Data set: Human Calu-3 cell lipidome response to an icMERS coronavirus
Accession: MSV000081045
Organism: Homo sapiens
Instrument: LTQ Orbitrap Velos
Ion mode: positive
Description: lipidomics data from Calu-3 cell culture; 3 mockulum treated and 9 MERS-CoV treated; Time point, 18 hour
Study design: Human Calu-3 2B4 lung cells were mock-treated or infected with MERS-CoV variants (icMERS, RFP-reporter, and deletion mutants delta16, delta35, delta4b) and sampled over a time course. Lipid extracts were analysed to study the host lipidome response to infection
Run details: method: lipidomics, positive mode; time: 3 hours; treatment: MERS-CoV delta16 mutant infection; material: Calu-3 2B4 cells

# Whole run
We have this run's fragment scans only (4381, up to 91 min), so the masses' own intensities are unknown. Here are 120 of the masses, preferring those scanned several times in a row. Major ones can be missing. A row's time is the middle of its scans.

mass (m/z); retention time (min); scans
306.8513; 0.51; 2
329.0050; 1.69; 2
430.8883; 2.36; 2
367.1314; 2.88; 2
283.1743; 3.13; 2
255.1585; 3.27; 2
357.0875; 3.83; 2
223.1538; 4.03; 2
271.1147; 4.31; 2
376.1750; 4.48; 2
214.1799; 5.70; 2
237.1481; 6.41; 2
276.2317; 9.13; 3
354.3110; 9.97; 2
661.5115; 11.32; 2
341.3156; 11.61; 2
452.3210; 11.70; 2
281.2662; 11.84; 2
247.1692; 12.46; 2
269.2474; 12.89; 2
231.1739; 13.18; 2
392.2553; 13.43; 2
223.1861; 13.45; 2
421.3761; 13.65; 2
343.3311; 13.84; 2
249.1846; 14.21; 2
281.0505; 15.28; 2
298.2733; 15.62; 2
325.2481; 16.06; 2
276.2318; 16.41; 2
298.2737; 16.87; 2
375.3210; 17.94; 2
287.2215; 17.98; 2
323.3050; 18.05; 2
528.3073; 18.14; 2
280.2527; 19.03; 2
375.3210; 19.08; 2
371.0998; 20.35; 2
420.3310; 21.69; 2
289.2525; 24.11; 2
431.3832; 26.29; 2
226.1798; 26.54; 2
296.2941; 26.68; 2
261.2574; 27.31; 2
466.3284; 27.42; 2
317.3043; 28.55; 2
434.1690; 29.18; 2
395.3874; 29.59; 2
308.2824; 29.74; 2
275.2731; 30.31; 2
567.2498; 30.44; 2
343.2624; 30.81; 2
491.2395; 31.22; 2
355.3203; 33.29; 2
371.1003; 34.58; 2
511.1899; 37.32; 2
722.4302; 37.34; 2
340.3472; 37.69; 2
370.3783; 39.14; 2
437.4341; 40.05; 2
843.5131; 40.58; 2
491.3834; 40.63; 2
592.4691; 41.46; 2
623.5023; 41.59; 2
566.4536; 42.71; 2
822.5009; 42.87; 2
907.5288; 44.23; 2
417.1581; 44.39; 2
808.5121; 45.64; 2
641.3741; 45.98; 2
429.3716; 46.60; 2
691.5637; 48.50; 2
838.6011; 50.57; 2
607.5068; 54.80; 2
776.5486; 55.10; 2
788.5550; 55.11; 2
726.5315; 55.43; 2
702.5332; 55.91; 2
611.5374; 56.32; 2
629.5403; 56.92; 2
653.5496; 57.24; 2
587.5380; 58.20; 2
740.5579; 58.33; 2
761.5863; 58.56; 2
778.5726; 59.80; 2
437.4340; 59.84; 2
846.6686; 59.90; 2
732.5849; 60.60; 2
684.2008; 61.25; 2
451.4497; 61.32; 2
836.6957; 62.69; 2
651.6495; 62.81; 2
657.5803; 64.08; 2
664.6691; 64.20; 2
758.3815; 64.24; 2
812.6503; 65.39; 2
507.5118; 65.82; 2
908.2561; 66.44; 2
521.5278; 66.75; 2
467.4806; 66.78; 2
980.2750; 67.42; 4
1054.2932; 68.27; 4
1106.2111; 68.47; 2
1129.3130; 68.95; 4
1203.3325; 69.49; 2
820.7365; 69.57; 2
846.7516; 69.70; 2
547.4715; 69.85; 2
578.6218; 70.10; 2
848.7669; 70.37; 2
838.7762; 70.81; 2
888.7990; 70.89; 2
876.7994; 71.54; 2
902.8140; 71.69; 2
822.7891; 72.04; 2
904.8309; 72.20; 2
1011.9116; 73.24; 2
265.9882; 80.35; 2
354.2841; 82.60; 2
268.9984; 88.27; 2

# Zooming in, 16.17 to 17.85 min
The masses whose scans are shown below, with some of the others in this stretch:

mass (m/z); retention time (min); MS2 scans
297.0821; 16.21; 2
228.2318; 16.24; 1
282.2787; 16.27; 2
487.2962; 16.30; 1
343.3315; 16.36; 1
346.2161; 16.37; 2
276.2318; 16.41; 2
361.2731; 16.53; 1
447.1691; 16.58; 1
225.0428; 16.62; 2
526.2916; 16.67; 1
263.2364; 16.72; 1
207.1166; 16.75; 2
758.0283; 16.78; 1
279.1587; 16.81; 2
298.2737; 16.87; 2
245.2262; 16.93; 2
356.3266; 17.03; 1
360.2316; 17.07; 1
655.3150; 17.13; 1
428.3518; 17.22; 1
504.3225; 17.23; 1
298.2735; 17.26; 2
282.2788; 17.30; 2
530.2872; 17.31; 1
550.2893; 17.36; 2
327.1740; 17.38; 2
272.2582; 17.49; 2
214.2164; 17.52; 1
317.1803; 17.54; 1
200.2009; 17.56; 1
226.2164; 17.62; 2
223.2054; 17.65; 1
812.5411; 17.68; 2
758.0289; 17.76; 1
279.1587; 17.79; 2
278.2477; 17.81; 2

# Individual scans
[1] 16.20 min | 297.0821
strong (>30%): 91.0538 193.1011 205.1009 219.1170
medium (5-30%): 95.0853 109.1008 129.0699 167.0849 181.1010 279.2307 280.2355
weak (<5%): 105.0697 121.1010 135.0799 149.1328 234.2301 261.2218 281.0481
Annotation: Small ions: 95.0853 C7H11+, 91.0538 C7H7+. Commonly read as 91.0538 (benzyl or tropylium), though other structures fit.

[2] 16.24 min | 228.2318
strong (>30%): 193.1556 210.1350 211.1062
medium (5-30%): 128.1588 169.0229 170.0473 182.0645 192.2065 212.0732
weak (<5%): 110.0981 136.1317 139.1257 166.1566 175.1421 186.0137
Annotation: Ion formula probably C14H30NO+. A better scan would help confirm this.

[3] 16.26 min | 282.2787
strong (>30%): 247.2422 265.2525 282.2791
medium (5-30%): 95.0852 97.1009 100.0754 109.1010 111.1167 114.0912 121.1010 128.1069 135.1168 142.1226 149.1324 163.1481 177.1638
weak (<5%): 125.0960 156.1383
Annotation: Tentatively the lipid FA 18:1 amide (C18H35NO, [M+H]+).
Peak assignments: 95.0852 C7H11+; 97.1009 C7H13+; 100.0754 C5H10NO+; 109.1010 C8H13+; 111.1167 C8H15+; 114.0912 C6H12NO+; 121.1010 C9H13+; 125.0960 C8H13O+; 128.1069 C7H14NO+; 135.1168 C10H15+; 142.1226 C8H16NO+; 149.1324 C11H17+; 156.1383 C9H18NO+; 247.2422 C18H31+; 265.2525 C18H33O+; 282.2791 C18H36NO+ precursor

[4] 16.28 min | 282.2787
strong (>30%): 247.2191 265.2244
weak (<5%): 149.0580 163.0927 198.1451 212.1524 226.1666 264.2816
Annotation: Composition C18H36NO+; not identified further. A better scan would help confirm this. Some main peaks are unassigned, so the spectrum may be mixed.

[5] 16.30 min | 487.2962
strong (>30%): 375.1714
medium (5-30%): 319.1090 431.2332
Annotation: Tentatively CC(C)(C)c1cc2c(c(C(C)(C)C)c1)OP(=O)(O)Oc1c(cc(C(C)(C)C)cc1C(C)(C)C)C2 (C29H43O4P, [M+H]+).
Peak assignments: 319.1090 C17H20O4P+; 375.1714 C21H28O4P+; 431.2332 C25H36O4P+
Candidates for C29H43O4P [M+H]+, with the chance of each: CC(C)(C)c1cc2c(c(C(C)(C)C)c1)OP(=O)(O)Oc1c(cc(C(C)(C)C)cc1C(C)(C)C)C2: 53%; CC(C)(C)c1ccc2c(C(C)(C)C)c1Cc1c(C(C)(C)C)ccc(c1C(C)(C)C)OP(=O)(O)O2: 4%; COP1(=O)Oc2c(cc(C(C)(C)C)cc2C(C)(C)C)-c2cc(C(C)(C)C)cc(C(C)(C)C)c2O1: 4%; CC(C)(C)c1cc2c(c(C(C)(C)C)c1)Cc1c(cc(C(C)(C)C)cc1C(C)(C)C)OP(=O)(O)O2: 4%; none of these: 35%

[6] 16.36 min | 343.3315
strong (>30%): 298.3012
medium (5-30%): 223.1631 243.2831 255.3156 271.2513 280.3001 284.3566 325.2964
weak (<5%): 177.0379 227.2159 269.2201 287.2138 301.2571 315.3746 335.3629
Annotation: Ion formula probably C20H43N2O2+. A better scan would help confirm this.

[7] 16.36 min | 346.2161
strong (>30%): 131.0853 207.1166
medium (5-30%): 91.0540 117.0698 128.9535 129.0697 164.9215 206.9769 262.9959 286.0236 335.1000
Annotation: Ion formula probably C24H28NO+.
Peak assignments: 91.0540 C7H7+; 117.0698 C9H9+; 129.0697 C10H9+; 131.0853 C10H11+; 207.1166 C16H15+

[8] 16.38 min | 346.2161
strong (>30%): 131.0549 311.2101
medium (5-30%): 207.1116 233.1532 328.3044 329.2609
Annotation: Ion formula probably C24H28NO+. A better scan would help confirm this. Some main peaks are unassigned, so the spectrum may be mixed.

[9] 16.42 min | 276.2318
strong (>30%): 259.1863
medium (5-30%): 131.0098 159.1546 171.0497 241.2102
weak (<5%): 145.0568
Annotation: Composition C18H30NO+; not identified further. A better scan would help confirm this. Some main peaks are unassigned, so the spectrum may be mixed.

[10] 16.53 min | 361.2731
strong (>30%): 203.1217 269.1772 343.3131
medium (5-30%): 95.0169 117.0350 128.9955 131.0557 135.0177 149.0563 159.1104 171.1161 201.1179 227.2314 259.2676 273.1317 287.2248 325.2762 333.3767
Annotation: Ion formula probably C23H37O3+. Some main peaks are unassigned, so the spectrum may be mixed.

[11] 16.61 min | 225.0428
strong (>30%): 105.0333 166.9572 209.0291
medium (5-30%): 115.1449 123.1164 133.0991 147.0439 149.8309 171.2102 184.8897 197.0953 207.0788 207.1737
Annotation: Not annotated.

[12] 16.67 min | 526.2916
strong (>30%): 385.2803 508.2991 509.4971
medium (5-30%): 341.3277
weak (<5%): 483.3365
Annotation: Ion formula probably C27H45NO7P+. A better scan would help confirm this. Some main peaks are unassigned, so the spectrum may be mixed.

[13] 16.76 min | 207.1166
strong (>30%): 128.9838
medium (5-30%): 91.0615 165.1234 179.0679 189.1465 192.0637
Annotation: Composition C16H15+; not identified further. A better scan would help confirm this. Some main peaks are unassigned, so the spectrum may be mixed.

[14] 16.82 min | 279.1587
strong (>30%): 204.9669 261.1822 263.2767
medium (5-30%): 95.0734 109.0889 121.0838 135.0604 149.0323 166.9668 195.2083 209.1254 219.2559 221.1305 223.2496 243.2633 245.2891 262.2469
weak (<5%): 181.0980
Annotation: Composition C16H23O4+; not identified further. A better scan would help confirm this. Some main peaks are unassigned, so the spectrum may be mixed.

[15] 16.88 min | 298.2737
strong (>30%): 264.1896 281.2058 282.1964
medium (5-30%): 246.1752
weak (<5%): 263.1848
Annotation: Ion formula probably C18H36NO2+. Some main peaks are unassigned, so the spectrum may be mixed.

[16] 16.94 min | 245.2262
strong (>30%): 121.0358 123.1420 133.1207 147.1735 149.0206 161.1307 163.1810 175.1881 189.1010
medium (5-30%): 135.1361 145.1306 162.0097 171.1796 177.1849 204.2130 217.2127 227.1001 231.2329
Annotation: Composition C18H29+; not identified further. A better scan would help confirm this. Some main peaks are unassigned, so the spectrum may be mixed.

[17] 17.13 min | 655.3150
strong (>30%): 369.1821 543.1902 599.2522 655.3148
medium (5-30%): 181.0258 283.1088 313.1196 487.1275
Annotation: Precursor loses C4H8 to 599.2522. Ranked ion formulas (unconfirmed): C40H44N2NaO5+ 0.20.

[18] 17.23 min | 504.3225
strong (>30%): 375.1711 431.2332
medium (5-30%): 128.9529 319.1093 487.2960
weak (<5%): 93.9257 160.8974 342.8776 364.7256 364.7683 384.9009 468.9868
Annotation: Likely formula C29H43O4P ([M+NH4]+, ion C29H47NO4P+).
Peak assignments: 319.1093 C17H20O4P+; 375.1711 C21H28O4P+; 431.2332 C25H36O4P+; 487.2960 C29H44O4P+
Candidates for C29H43O4P [M+NH4]+, with the chance of each: CC(C)(C)c1cc2c(c(C(C)(C)C)c1)OP(=O)(O)Oc1c(cc(C(C)(C)C)cc1C(C)(C)C)C2: 36%; none of these: 64%

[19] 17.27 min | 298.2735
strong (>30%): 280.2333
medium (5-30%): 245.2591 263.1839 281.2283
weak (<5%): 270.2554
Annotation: Composition C18H36NO2+; not identified further. Some main peaks are unassigned, so the spectrum may be mixed.

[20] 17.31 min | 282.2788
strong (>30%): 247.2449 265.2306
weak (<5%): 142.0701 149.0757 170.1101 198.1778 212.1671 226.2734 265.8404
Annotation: Ion formula probably C18H36NO+. A better scan would help confirm this. Some main peaks are unassigned, so the spectrum may be mixed.

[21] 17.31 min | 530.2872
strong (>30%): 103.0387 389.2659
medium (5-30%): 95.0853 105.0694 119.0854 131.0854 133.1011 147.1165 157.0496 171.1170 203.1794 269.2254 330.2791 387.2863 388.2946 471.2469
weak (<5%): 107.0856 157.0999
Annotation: Likely formula C26H44NO8P ([M+H]+, ion C26H45NO8P+). Class: Glycerophospholipids.
Peak assignments: 95.0853 C7H11+; 103.0387 C4H7O3+; 105.0694 C8H9+; 107.0856 C8H11+; 119.0854 C9H11+; 131.0854 C10H11+; 133.1011 C10H13+; 147.1165 C11H15+; 157.0496 C7H9O4+; 171.1170 C13H15+; 203.1794 C15H23+; 269.2254 C20H29+; 330.2791 C22H36NO+
Candidates for C26H44NO8P [M+H]+, with the chance of each: CCCCCC=CCC=CCC=CCC=CCCCC(=O)OCC(COP(=O)(O)OCCN)OC=O (in silico): 7%; CCCCCC=CCC=CCC=CCC=CCCCC(=O)OC(COC=O)COP(=O)(O)OCCN (in silico): 6%; none of these: 87%

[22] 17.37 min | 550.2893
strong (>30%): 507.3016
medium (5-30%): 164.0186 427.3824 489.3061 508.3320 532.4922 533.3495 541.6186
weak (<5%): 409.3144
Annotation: Composition C27H46NNaO7P+; not identified further. A better scan would help confirm this. Some main peaks are unassigned, so the spectrum may be mixed.

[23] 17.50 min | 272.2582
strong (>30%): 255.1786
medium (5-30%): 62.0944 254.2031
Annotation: Ion formula probably C16H34NO2+. Some main peaks are unassigned, so the spectrum may be mixed.

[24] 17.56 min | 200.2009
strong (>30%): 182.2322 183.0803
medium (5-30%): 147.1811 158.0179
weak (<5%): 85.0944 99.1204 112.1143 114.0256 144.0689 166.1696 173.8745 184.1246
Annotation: Ion formula probably C12H26NO+. A better scan would help confirm this. Some main peaks are unassigned, so the spectrum may be mixed.

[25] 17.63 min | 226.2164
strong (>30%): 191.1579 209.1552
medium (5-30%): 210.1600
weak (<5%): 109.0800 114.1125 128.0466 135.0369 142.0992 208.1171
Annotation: Composition C14H28NO+; not identified further. A better scan would help confirm this. Some main peaks are unassigned, so the spectrum may be mixed.

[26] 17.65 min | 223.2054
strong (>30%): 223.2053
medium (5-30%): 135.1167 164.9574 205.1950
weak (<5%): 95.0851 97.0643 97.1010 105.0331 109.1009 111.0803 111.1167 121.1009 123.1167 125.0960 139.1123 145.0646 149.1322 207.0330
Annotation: Likely formula C15H26O ([M+H]+, ion C15H27O+).
Peak assignments: 95.0851 C7H11+; 97.0643 C6H9O+; 97.1010 C7H13+; 109.1009 C8H13+; 111.0803 C7H11O+; 111.1167 C8H15+; 121.1009 C9H13+; 123.1167 C9H15+; 125.0960 C8H13O+; 135.1167 C10H15+; 139.1123 C9H15O+; 149.1322 C11H17+; 205.1950 C15H25+; 223.2053 C15H27O+ precursor

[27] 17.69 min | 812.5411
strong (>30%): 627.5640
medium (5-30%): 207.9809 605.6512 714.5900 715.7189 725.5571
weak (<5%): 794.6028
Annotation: Ion formula probably C44H79NO10P+. A better scan would help confirm this.

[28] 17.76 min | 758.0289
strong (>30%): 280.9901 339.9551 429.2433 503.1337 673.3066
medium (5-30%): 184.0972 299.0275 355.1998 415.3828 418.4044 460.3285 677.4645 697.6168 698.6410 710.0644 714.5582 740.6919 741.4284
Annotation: Reads as siloxane background ion. A better scan would help confirm this.

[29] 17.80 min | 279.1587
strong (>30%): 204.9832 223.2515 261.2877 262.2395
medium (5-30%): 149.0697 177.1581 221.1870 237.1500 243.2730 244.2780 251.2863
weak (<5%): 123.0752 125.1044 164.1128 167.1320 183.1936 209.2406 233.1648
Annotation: Composition C16H23O4+; not identified further. A better scan would help confirm this. Some main peaks are unassigned, so the spectrum may be mixed.

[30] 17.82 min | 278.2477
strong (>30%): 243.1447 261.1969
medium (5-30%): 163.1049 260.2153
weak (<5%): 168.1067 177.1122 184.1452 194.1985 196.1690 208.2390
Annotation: Composition C18H32NO+; not identified further. A better scan would help confirm this. Some main peaks are unassigned, so the spectrum may be mixed.

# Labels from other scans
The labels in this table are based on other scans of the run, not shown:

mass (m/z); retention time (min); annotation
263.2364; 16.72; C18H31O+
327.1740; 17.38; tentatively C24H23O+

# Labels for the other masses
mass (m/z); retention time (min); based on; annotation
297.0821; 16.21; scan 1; unknown
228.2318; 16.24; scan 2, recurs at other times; tentatively C14H30NO+ (perhaps background, or a peak's tail)
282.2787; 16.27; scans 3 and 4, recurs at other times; tentatively FA 18:1 amide, C18H35NO [M+H]+, usually a lab contaminant (perhaps background, or a peak's tail)
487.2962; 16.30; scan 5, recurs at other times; tentatively CC(C)(C)c1cc2c(c(C(C)(C)C)c1)OP(=O)(O)Oc1c(cc(C(C)(C)C)cc1C(C)(C)C)C2, C29H43O4P [M+H]+, usually a lab contaminant (perhaps background, or a peak's tail)
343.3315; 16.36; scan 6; tentatively C20H43N2O2+
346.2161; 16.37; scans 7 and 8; tentatively C24H28NO+
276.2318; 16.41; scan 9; probably C18H30NO+ (the spectrum may be mixed)
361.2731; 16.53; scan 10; tentatively C23H37O3+ (the spectrum may be mixed)
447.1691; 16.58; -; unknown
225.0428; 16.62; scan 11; unknown
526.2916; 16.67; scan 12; tentatively C27H45NO7P+ (the spectrum may be mixed)
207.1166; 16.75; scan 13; probably C16H15+ (the spectrum may be mixed)
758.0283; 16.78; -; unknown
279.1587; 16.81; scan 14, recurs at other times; probably C16H23O4+ (the spectrum may be mixed) (perhaps background, or a peak's tail)
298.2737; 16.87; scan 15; tentatively C18H36NO2+ (the spectrum may be mixed)
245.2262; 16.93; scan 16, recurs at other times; probably C18H29+ (the spectrum may be mixed) (perhaps background, or a peak's tail)
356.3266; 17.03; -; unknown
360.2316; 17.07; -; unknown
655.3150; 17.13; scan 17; unknown
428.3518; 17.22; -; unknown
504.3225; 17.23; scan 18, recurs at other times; probably C29H43O4P [M+NH4]+ (perhaps background, or a peak's tail)
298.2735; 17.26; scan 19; probably C18H36NO2+ (the spectrum may be mixed)
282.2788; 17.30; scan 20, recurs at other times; tentatively C18H36NO+ (the spectrum may be mixed) (perhaps background, or a peak's tail)
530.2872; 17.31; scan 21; probably C26H44NO8P [M+H]+
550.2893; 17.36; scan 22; probably C27H46NNaO7P+ (the spectrum may be mixed)
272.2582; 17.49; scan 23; tentatively C16H34NO2+ (the spectrum may be mixed)
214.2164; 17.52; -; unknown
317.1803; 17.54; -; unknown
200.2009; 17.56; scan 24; tentatively C12H26NO+ (the spectrum may be mixed)
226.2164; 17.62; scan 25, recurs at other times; probably C14H28NO+ (the spectrum may be mixed) (perhaps background, or a peak's tail)
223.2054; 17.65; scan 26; probably C15H26O [M+H]+
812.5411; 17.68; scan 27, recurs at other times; tentatively C44H79NO10P+ (perhaps background, or a peak's tail)
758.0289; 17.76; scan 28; probably a siloxane background ion
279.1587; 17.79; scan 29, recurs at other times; probably C16H23O4+ (the spectrum may be mixed) (perhaps background, or a peak's tail)
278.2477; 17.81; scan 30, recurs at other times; probably C18H32NO+ (the spectrum may be mixed) (perhaps background, or a peak's tail)